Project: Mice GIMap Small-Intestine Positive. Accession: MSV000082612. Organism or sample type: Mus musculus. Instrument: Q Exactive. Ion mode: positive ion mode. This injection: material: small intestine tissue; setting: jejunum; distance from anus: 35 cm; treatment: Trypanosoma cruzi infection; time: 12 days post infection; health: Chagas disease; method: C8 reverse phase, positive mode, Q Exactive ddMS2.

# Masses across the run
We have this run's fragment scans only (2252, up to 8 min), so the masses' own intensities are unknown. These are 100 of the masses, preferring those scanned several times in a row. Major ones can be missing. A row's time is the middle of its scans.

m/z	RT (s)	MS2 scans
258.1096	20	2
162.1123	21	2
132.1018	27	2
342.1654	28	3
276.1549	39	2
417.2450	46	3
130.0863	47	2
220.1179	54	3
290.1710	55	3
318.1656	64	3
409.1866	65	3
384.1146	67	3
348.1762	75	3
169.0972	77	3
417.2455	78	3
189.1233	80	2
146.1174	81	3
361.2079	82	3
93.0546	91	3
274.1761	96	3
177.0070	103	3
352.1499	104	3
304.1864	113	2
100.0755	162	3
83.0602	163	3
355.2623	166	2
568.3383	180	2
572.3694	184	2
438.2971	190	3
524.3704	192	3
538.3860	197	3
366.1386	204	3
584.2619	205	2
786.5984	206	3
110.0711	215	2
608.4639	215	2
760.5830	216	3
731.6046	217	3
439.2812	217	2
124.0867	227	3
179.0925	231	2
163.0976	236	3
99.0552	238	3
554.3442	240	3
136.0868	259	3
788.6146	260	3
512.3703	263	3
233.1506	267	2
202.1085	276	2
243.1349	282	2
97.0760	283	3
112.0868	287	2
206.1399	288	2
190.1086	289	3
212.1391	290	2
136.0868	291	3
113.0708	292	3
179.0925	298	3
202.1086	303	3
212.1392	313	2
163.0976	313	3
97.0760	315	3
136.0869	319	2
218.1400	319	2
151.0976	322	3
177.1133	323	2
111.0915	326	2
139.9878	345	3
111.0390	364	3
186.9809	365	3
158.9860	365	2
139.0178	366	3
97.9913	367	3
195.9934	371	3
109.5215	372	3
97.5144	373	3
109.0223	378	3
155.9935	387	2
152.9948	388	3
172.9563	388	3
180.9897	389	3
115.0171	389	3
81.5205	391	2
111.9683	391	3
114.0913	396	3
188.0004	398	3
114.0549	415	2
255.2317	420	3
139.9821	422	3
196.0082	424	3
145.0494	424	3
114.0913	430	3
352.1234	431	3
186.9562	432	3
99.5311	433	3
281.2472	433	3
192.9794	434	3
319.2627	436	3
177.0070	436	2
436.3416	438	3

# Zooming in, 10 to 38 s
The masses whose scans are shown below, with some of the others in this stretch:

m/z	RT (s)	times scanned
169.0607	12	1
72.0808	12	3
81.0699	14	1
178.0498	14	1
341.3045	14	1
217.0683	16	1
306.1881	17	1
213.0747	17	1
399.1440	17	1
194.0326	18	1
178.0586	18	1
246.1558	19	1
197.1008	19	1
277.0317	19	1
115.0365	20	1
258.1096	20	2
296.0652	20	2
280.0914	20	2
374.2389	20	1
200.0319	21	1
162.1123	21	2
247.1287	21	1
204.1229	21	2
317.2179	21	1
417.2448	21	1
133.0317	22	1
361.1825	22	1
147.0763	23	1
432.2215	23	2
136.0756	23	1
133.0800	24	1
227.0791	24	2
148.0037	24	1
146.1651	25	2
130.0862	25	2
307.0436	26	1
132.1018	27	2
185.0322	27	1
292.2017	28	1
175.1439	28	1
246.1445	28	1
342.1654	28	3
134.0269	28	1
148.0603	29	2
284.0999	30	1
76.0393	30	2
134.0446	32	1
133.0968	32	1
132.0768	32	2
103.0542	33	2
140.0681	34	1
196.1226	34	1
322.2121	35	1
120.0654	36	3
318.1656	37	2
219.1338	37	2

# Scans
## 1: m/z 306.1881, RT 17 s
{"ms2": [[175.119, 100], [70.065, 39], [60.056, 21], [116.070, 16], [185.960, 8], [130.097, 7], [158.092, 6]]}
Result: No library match. No confident formula. By mass alone: 158.092 C6H12N3O2+, 130.097 C5H12N3O+, 70.065 C4H8N+.

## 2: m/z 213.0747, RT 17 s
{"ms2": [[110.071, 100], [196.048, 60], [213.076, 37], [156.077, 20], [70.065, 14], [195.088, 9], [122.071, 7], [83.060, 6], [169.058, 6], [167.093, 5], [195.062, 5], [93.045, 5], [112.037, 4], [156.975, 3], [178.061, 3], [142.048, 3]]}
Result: [M+K]+ of C6H14N4O2; a weak lead is Arginine, NC(N)=NCCCC(N)C(=O)O or something close to it. This scan alone may not settle the call. Estimated probability 0.54.
Assigned peaks:
  70.065 = C4H8N+
  83.060 = C4H7N2+
  93.045 = C5H5N2+
  110.071 = C5H8N3+
  122.071 = C6H8N3+
  156.077 = C6H10N3O2+
  196.048 = C6H11KN3O2+ (loss of NH3)
  213.076 = C6H14KN4O2+ (precursor)
Possible structures for C6H14N4O2 [M+K]+ (probability):
  Arginine, NC(N)=NCCCC(N)C(=O)O: 30%
  something else: 70%

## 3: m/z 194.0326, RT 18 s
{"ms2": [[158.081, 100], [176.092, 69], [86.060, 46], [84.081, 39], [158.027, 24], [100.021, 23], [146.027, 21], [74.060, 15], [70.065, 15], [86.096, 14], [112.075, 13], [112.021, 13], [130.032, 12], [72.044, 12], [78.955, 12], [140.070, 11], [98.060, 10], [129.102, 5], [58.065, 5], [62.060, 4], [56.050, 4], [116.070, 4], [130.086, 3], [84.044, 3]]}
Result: Ion formula probably C6H9KN3O2+. This ion alone may not settle the call. Much of the strong signal is not assigned to this ion.

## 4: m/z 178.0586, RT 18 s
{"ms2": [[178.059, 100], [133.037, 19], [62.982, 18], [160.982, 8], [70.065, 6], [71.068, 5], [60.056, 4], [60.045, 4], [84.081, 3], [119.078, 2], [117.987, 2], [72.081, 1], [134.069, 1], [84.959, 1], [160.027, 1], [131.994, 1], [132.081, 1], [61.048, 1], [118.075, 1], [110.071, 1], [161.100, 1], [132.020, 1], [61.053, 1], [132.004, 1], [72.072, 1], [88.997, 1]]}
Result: Likely histidine, NC(Cc1c[nH]cn1)C(=O)O (C6H9N3O2, [M+Na]+).

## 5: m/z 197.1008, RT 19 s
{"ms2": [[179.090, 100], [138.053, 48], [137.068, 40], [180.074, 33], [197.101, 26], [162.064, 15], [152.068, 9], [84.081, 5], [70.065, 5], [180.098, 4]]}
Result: Comes out with scan 2, and together they fit one molecule, C6H14N4O2, as [M+K]+ there and [M+Na]+ here. C6H14N4O2, seen as [M+Na]+. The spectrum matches Arginine, N=C(N)NCCCC(N)C(=O)O (MSI level 2). A positional isomer or stereoisomer could give the same spectrum.
Assigned peaks:
  137.068 = C5H10N2NaO+ (loss of CH4N2O)
  138.053 = C5H9NNaO2+ (loss of CH5N3)
  179.090 = C6H12N4NaO+ (loss of H2O)
  180.074 = C6H11N3NaO2+ (loss of NH3)
  197.101 = C6H14N4NaO2+ (precursor)

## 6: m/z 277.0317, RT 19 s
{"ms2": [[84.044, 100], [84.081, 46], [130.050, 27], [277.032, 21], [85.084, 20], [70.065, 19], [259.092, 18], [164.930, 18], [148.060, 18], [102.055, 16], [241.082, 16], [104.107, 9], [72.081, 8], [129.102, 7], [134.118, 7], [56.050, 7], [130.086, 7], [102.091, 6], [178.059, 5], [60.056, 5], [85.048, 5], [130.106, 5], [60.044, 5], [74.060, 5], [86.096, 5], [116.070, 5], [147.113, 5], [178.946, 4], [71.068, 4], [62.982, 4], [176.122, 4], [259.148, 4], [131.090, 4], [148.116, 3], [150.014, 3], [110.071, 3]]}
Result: Reads as inorganic or metal-containing ion. This scan alone may not settle the call. Estimated probability 0.78.

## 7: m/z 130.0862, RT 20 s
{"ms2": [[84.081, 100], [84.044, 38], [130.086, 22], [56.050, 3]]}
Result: [M+H]+ of C6H11NO2; best candidate, uncertain: Pipecolic acid, O=C(O)C1CCCCN1. Estimated probability 0.70.
Assigned peaks:
  84.044 = C4H6NO+ (loss of C2H6O)
  84.081 = C5H10N+ (loss of CH2O2)
  130.086 = C6H12NO2+ (precursor)
Possible structures for C6H11NO2 [M+H]+ (probability):
  Pipecolic acid, O=C(O)C1CCCCN1: 70%
  something else: 30%

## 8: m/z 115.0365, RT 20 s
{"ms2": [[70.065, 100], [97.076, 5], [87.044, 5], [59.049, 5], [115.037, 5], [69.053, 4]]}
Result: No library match. No confident formula.

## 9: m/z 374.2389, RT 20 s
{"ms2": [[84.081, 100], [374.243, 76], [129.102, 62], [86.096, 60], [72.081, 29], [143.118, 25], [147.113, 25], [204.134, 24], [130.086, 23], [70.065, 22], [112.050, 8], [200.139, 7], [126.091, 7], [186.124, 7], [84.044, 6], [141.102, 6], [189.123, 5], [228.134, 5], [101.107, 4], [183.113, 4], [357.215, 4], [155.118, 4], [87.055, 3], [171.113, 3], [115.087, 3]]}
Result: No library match. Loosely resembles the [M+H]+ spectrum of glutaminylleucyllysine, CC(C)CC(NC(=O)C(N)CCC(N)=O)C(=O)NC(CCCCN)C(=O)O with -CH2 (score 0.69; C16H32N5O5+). Formula candidates: C16H32N5O5+ 0.73. Top candidate: [M+H]+ of C16H31N5O5. Under C16H32N5O5+: fragments: 228.134 C10H18N3O3+, 204.134 C8H18N3O3+, 200.139 C9H18N3O2+, 189.123 C8H17N2O3+, 186.124 C8H16N3O2+, 147.113 C6H15N2O2+, 143.118 C7H15N2O+, 141.102 C7H13N2O+, 130.086 C6H12NO2+, 129.102 C6H13N2O+, 126.091 C7H12NO+, 112.050 C4H6N3O+, 101.107 C5H13N2+, 86.096 C5H12N+, 84.081 C5H10N+, 84.044 C4H6NO+, 72.081 C4H10N+, 70.065 C4H8N+.

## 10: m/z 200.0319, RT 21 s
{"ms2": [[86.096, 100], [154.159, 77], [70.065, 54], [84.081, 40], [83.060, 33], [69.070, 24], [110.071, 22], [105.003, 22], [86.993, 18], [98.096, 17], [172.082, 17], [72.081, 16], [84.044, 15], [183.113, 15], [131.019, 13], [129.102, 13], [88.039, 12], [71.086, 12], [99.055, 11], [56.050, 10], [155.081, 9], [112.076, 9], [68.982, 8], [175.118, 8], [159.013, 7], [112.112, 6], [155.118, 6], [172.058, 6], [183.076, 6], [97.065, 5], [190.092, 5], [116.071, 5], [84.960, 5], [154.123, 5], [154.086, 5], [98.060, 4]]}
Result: Composition C6H11KNO4+; not identified further. This ion alone may not settle the call. Much of the strong signal is not assigned to this ion.

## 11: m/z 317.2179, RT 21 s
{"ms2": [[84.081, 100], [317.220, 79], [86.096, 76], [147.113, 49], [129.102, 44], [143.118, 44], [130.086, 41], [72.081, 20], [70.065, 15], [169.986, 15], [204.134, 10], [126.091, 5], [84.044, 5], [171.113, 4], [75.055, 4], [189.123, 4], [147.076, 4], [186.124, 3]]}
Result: Ion C14H29N4O4+, likely [M+H]+ of C14H28N4O4; structure open. Estimated probability 0.98.
Assigned peaks:
  70.065 = C4H8N+
  72.081 = C4H10N+
  75.055 = C2H7N2O+
  84.044 = C4H6NO+
  84.081 = C5H10N+
  86.096 = C5H12N+
  126.091 = C7H12NO+
  129.102 = C6H13N2O+
  130.086 = C6H12NO2+
  143.118 = C7H15N2O+
  147.113 = C6H15N2O2+
  171.113 = C8H15N2O2+
  204.134 = C8H18N3O3+
  317.220 = C14H29N4O4+ (precursor)
Possible structures for C14H28N4O4 [M+H]+ (probability):
  leucylglycyllysine, CC(C)CC(N)C(=O)NCC(=O)NC(CCCCN)C(=O)O: 9%
  isoleucylglycyllysine, CCC(C)C(N)C(=O)NCC(=O)NC(CCCCN)C(=O)O: 7%
  glycylisoleucyllysine, CCC(C)C(NC(=O)CN)C(=O)NC(CCCCN)C(=O)O: 4%
  something else: 80%

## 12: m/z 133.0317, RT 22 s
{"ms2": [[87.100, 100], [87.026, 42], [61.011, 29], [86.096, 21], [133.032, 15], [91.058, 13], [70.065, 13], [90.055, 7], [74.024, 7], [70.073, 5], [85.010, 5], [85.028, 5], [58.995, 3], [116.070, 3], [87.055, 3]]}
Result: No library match. No confident formula. Neutral losses: CH2O2 to 87.026.

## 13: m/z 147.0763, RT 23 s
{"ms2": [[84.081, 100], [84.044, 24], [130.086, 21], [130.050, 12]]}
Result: Composition C5H11N2O3+; not identified further.

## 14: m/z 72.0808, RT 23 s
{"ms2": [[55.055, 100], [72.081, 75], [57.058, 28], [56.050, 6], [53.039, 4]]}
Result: Composition C4H10N+; not identified further. Possibly formed in the source. Estimated probability 1.00.
Assigned peaks:
  55.055 = C4H7+ (loss of NH3)
  56.050 = C3H6N+ (loss of CH4)
  72.081 = C4H10N+ (precursor)

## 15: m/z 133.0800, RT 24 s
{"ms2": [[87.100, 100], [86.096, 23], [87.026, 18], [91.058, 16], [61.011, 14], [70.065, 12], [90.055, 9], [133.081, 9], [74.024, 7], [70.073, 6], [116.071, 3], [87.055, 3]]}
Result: Composition C4H10N3O2+; not identified further. The selected precursor is its M+1 isotope peak.

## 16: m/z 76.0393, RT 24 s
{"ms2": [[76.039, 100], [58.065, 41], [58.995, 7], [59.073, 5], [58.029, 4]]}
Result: Composition C2H6NO2+; not identified further.

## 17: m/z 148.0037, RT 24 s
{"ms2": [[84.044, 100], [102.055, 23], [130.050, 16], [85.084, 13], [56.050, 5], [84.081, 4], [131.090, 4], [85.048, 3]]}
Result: Composition C2H7NNaO3S+; not identified further. This ion alone may not settle the call. Much of the strong signal is not assigned to this ion.

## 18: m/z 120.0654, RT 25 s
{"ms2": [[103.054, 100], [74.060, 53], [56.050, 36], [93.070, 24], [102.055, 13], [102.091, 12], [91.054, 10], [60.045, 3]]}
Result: Ion C4H10NO3+, likely [M+H]+ of C4H9NO3; structure open.

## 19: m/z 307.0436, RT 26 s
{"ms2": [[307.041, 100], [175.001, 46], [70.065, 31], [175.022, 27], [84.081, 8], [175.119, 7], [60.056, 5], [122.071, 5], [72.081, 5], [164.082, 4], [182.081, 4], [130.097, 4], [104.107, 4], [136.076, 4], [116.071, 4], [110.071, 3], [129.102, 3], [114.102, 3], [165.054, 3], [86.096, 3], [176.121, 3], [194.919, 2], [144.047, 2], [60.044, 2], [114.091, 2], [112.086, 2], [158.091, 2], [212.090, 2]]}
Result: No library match. Formula candidates: C8H12N4O7P+ 0.29. Neutral losses: C5H8O4 to 175.001. By mass alone: 122.071 C6H8N3+, 116.071 C5H10NO2+, 110.071 C5H8N3+, 104.107 C5H14NO+, 86.096 C5H12N+, 84.081 C5H10N+, 72.081 C4H10N+, 70.065 C4H8N+, 60.044 C2H6NO+.

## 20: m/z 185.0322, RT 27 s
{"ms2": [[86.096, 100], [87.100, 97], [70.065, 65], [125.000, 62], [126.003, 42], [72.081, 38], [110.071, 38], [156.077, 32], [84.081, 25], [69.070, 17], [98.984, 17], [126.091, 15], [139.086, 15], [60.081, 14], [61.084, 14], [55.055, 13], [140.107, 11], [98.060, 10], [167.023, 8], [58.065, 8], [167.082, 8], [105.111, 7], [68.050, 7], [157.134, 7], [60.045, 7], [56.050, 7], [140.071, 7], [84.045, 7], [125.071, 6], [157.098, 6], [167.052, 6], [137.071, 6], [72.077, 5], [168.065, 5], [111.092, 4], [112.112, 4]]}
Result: Ion formula probably C5H10KN2O3+.

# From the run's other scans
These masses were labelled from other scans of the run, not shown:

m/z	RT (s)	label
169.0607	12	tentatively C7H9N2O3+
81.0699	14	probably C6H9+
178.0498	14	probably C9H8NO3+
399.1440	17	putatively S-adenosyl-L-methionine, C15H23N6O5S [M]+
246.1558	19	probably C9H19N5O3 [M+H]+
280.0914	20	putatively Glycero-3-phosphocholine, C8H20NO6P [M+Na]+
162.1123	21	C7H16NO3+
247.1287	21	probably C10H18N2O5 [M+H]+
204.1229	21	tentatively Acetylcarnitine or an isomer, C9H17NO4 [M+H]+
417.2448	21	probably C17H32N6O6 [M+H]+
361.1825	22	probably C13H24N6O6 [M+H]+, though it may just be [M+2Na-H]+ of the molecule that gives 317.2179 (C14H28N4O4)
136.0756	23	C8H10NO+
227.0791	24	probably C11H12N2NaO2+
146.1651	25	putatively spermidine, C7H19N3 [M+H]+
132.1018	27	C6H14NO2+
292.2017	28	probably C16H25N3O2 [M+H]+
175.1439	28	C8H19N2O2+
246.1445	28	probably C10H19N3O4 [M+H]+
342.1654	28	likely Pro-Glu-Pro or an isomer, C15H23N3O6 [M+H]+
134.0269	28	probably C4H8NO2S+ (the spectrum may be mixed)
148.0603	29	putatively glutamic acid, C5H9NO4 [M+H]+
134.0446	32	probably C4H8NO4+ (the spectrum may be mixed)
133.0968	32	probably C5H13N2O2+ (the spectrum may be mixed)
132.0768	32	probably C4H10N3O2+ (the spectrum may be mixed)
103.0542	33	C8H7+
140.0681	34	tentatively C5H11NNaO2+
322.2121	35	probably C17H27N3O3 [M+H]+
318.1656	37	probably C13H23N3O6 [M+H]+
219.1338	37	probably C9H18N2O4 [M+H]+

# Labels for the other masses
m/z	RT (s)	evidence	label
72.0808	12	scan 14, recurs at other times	C4H10N+ (perhaps background, or a peak's tail)
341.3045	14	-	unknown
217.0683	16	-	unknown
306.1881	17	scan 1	unknown
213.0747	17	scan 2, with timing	probably [M+K]+ of the molecule that gives 197.1008 (putatively Arginine)
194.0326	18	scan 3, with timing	probably [M+K]+ of the molecule that gives 178.0586 (likely histidine)
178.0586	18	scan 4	likely histidine, C6H9N3O2 [M+Na]+
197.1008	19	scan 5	putatively Arginine, C6H14N4O2 [M+Na]+
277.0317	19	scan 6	probably an inorganic or metal-containing ion
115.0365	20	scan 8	unknown
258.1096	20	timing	probably [M+H]+ of the molecule that gives 280.0914 (putatively Glycero-3-phosphocholine)
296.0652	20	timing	probably [M+K]+ of the molecule that gives 280.0914 (putatively Glycero-3-phosphocholine)
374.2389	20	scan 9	unknown
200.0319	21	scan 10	probably C6H11KNO4+ (the spectrum may be mixed)
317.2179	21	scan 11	probably C14H28N4O4 [M+H]+
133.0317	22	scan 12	unknown
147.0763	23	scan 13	probably C5H11N2O3+
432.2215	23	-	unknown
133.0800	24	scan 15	perhaps an isotope peak of C4H10N3O2+
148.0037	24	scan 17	probably C2H7NNaO3S+ (the spectrum may be mixed)
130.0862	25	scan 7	tentatively Pipecolic acid, C6H11NO2 [M+H]+
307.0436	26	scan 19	unknown
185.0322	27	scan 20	tentatively C5H10KN2O3+
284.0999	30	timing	probably [M+K]+ of the molecule that gives 246.1445 (C10H19N3O4)
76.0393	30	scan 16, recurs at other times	probably C2H6NO2+ (perhaps background, or a peak's tail)
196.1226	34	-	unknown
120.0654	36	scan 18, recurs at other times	probably C4H9NO3 [M+H]+ (perhaps background, or a peak's tail)

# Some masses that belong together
- At 18 s, 2 masses probably come from one molecule, likely histidine (C6H9N3O2): 178.0586 [M+Na]+ and 194.0326 [M+K]+.
- At 19 s, 2 masses probably come from one molecule, putatively Arginine (C6H14N4O2): 197.1008 [M+Na]+ and 213.0747 [M+K]+.
- At 20 s, 3 masses probably come from one molecule, putatively Glycero-3-phosphocholine (C8H20NO6P): 280.0914 [M+Na]+, 258.1096 [M+H]+ and 296.0652 [M+K]+.
- At 28 s, 2 masses probably come from one molecule, C10H19N3O4: 246.1445 [M+H]+ and 284.0999 [M+K]+.